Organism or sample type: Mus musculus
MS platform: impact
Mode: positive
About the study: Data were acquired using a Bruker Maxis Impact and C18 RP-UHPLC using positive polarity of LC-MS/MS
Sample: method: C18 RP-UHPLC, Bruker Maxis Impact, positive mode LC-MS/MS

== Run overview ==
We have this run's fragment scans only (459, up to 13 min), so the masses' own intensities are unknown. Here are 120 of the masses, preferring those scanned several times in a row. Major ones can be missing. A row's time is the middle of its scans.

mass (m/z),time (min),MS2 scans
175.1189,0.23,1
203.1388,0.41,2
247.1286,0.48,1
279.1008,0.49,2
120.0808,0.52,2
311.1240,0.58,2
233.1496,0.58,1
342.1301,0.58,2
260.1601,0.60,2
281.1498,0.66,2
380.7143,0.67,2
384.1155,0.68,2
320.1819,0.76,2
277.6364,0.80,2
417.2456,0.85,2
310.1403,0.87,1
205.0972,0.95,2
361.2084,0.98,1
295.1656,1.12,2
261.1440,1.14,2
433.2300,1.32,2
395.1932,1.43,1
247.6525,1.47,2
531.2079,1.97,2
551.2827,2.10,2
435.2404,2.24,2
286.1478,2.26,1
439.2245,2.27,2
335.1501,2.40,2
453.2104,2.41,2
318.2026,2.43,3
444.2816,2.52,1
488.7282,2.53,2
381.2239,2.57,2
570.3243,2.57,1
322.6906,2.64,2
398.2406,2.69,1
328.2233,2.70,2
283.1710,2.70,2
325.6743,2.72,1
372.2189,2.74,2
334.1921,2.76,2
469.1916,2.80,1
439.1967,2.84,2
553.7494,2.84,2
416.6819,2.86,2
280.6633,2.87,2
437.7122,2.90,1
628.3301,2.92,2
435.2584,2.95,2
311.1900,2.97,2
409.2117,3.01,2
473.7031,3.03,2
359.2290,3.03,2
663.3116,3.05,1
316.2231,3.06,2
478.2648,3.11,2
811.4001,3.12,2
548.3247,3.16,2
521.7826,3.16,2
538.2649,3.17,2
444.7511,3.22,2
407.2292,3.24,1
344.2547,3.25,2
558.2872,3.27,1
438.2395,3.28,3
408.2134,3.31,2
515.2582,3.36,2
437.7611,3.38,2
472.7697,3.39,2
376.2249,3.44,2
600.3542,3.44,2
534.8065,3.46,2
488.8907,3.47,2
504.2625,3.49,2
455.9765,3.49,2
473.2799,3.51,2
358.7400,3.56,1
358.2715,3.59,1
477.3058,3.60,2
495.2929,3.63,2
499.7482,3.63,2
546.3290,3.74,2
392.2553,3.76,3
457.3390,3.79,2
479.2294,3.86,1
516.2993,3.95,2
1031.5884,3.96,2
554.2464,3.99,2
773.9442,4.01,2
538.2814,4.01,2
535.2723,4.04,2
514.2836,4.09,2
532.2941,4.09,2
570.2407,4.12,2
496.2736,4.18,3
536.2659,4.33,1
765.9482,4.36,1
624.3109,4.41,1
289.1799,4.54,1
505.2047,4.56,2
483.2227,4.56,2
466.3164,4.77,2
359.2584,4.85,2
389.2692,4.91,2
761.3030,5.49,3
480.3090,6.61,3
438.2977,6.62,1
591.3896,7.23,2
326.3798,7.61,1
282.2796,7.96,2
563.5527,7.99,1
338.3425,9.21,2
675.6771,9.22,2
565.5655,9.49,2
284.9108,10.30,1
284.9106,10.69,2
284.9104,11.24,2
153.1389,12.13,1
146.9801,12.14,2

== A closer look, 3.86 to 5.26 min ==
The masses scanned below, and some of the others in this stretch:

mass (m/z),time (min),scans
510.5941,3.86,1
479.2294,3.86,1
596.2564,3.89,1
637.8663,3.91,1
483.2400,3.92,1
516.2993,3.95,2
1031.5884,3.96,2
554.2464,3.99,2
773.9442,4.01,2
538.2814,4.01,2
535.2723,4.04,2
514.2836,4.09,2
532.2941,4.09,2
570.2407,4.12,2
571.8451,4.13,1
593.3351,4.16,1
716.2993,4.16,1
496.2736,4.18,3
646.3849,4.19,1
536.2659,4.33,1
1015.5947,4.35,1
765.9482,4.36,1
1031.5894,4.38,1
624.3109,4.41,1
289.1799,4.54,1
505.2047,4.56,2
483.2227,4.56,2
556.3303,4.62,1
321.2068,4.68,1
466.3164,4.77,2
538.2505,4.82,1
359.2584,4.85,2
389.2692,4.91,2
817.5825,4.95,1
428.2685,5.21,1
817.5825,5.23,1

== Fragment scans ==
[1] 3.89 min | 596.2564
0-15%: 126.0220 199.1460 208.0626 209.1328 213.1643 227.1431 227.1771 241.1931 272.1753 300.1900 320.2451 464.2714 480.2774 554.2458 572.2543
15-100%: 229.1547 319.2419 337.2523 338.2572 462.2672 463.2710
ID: Tentatively 3-Sulfocholyltaurine, CC(CCC(=O)NCCS(=O)(=O)O)C1CCC2C3C(O)CC4CC(OS(=O)(=O)O)CCC4(C)C3CC(O)C12C or a related isomer (C26H45NO10S2, [M+H]+). Likely class: Steroids and steroid derivatives.
Structure candidates for C26H45NO10S2 [M+H]+, most likely first: 3-Sulfocholyltaurine, CC(CCC(=O)NCCS(=O)(=O)O)C1CCC2C3C(O)CC4CC(OS(=O)(=O)O)CCC4(C)C3CC(O)C12C 0.40; CC(CCC(=O)NCCS(=O)(=O)O)C1CCC2C3C(OS(=O)(=O)O)CC4CC(O)CCC4(C)C3CC(O)C12C 0.13; CC(CCC(=O)NCCS(=O)(=O)O)C1CCC2C3C(OS(=O)(=O)O)C(O)C4CC(O)CCC4(C)C3CCC12C 0.06; not listed 0.41

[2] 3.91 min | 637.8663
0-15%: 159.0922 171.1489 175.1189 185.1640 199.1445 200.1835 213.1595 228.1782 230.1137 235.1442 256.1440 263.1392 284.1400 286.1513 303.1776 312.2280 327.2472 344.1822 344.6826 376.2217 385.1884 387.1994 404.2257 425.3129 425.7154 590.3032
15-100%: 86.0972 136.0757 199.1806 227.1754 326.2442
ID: Small ions: 171.1489 C9H19N2O+, 136.0757 C8H10NO+. Commonly read as 136.0757 (tyrosine immonium), though other structures fit. No confident formula. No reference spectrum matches.

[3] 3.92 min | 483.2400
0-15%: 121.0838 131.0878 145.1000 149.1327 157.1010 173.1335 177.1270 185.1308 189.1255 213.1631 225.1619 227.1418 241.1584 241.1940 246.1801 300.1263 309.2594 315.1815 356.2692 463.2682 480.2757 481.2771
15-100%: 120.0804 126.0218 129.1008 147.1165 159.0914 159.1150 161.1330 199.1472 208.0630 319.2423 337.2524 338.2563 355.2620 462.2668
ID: Small ions: 161.1330 C12H17+, 159.0914 C10H11N2+, 157.1010 C12H13+, 149.1327 C11H17+, 147.1165 C11H15+. Commonly read as 159.0914 (tryptophan immonium), though other structures fit. No confident formula. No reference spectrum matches.

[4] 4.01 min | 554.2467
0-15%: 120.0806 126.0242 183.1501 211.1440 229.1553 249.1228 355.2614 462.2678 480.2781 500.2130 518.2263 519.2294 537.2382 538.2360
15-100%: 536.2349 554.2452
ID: Losses from the precursor: H2O to 536.2349, 2 H2O to 518.2263. No confident formula. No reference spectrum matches.

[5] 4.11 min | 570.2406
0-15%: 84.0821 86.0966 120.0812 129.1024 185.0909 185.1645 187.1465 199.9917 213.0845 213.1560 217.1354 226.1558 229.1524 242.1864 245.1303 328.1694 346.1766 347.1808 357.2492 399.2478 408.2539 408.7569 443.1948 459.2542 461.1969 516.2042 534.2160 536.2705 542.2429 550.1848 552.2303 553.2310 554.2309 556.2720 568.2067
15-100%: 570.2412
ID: Ion C26H33FN9O3S+; neutral C26H32FN9O3S, RDBE 15; structure open.

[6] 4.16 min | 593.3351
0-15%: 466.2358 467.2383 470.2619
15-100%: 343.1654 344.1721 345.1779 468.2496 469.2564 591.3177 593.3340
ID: C33H45N4O6+; most likely C33H44N4O6 as [M+H]+. No structure assigned. Likely class: Tetrapyrroles and derivatives.
Structure candidates for C33H44N4O6 [M+H]+, most likely first: CCC1=C(C)C(=O)NC1CC1=NC(=Cc2[nH]c(CC3NC(=O)C(CC)C3C)c(C)c2CCC(=O)O)C(CCC(=O)O)=C1C (in silico) 0.12; CCC=C(C)C(Cc1[nH]c(C=C2N=C(CC3NC(=O)C(C)=C3CC)C(C)=C2CCC(=O)O)c(CCC(=O)O)c1C)NC=O 0.04; not listed 0.84

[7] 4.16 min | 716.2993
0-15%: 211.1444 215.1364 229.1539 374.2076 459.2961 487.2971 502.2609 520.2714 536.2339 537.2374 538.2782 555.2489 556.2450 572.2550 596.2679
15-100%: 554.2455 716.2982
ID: Losses from the precursor: C6H10O5 to 554.2455, C6H12O6 to 536.2339. No confident formula. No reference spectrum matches.

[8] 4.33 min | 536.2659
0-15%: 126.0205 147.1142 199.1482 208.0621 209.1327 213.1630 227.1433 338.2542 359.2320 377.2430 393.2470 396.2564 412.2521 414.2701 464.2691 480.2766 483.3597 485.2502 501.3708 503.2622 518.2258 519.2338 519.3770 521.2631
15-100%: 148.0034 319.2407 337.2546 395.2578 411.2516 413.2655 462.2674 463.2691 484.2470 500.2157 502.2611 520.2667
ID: Tentatively CC(CCC(=O)NCCS(=O)(=O)O)C1CCC2C3C(O)CC4CC(O)CCC4(C)C3CC(=O)C12C or a related isomer (C26H43NO7S, [M+Na]+).

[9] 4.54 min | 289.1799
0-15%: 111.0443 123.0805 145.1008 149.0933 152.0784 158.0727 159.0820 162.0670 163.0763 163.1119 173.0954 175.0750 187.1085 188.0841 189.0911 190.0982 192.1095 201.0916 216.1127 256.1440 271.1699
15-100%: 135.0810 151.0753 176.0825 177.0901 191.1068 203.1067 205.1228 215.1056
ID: Composition C18H25O3+; not identified further.

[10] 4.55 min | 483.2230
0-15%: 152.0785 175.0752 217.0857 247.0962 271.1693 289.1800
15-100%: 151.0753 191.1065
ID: C24H35O10+; most likely C24H34O10 as [M+H]+. No structure assigned.

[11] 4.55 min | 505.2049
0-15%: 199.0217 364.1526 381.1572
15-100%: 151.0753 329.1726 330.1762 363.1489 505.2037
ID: Comes out with scan 10, and together they fit one molecule, C24H34O10, as [M+H]+ there and [M+Na]+ here. That would make the ion C24H34NaO10+.

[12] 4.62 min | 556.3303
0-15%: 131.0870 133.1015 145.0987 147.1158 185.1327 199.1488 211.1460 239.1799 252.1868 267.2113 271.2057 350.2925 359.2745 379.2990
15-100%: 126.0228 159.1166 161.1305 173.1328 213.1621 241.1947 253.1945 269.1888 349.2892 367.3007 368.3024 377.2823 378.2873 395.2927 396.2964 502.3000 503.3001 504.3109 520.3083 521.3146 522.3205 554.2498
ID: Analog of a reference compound (CC(C=CC(=O)NCCS(=O)(=O)O)C1CCC2C3C(O)C(O)C4CC(O)CCC4(C)C3CCC12C); mass difference +42.0470, +C3H6. Likely C29H49NO7S, observed as [M+H]+. Treat the relationship as a lead only.

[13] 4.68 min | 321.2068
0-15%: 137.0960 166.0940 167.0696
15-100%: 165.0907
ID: Putatively 5'-Carboxy-alpha-chromanol (C19H28O4, [M+H]+): Cc1c(C)c2c(c(C)c1O)CCC(C)(CCCC(C)C(=O)O)O2 No standard was run, so an isomer is possible. Compound class: Benzopyrans.

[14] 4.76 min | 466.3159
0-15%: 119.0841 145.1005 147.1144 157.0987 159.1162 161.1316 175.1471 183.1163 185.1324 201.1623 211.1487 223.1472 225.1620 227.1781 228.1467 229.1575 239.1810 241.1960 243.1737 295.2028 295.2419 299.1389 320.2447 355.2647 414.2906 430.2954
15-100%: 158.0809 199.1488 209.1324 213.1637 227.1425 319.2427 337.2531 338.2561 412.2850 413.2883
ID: Level 3: C26H43NO6 | [M+H]+ | glycocholic acid or isomer | CC(CCC(=O)NCC(=O)O)C1CCC2C3C(O)CC4CC(O)CCC4(C)C3CC(O)C12C Alternative with the same formula: glycohyocholic acid (CC(CCC(=O)NCC(=O)O)C1CCC2C3C(O)C(O)C4CC(O)CCC4(C)C3CCC12C). Class: Lipids and lipid-like molecules / Steroids and steroid derivatives.

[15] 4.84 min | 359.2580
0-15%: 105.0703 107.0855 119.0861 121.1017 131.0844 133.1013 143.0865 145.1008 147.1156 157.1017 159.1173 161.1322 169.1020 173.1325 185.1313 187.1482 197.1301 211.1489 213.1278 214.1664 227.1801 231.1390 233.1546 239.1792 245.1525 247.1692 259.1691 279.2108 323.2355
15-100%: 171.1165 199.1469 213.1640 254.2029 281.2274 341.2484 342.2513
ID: C23H38O5, [M+H-2H2O]+, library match (level 2). SMILES CC(CC(=O)O)C1CCC2C3C(O)CC4CC(O)CCC4(C)C3CC(O)C12C

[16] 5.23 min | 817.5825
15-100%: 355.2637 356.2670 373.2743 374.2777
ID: Composition C48H81O10+; not identified further. Likely class: Steroids and steroid derivatives.

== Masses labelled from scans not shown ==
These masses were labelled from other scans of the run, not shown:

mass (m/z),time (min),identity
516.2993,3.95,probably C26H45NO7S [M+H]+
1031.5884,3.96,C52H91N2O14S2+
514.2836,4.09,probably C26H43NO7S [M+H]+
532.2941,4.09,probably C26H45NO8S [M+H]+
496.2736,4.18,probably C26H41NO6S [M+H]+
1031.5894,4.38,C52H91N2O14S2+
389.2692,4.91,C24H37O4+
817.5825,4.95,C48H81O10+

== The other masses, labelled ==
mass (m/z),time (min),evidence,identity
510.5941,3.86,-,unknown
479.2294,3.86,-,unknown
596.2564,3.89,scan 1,"tentatively 3-Sulfocholyltaurine or an isomer, C26H45NO10S2 [M+H]+"
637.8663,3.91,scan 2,unknown
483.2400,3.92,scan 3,unknown
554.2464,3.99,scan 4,unknown
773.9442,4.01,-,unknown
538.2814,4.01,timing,probably [M+Na]+ of the molecule that gives 516.2993 (C26H45NO7S)
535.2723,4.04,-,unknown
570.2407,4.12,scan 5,C26H33FN9O3S+
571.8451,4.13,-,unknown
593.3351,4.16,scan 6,probably C33H44N4O6 [M+H]+
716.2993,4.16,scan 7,unknown
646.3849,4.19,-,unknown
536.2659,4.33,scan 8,"tentatively CC(CCC(=O)NCCS(=O)(=O)O)C1CCC2C3C(O)CC4CC(O)CCC4(C)C3CC(=O)C12C or an isomer, C26H43NO7S [M+Na]+"
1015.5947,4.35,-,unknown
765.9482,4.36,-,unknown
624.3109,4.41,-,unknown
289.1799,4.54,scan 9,C18H25O3+
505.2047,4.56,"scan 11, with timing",probably [M+Na]+ of the molecule that gives 483.2227 (C24H34O10)
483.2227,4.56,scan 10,probably C24H34O10 [M+H]+
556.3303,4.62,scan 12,probably C29H49NO7S [M+H]+
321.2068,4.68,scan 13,"putatively 5'-Carboxy-alpha-chromanol, C19H28O4 [M+H]+"
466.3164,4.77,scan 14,"tentatively glycocholic acid or an isomer, C26H43NO6 [M+H]+"
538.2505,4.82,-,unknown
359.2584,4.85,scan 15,"putatively CC(CC(=O)O)C1CCC2C3C(O)CC4CC(O)CCC4(C)C3CC(O)C12C, C23H38O5 [M+H-2H2O]+"
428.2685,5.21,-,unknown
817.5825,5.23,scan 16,C48H81O10+

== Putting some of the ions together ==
- At 3.95 min, 2 masses probably come from one molecule, C26H45NO7S: 516.2993 [M+H]+ and 538.2814 [M+Na]+.
- At 4.56 min, 2 masses probably come from one molecule, C24H34O10: 483.2227 [M+H]+ and 505.2047 [M+Na]+.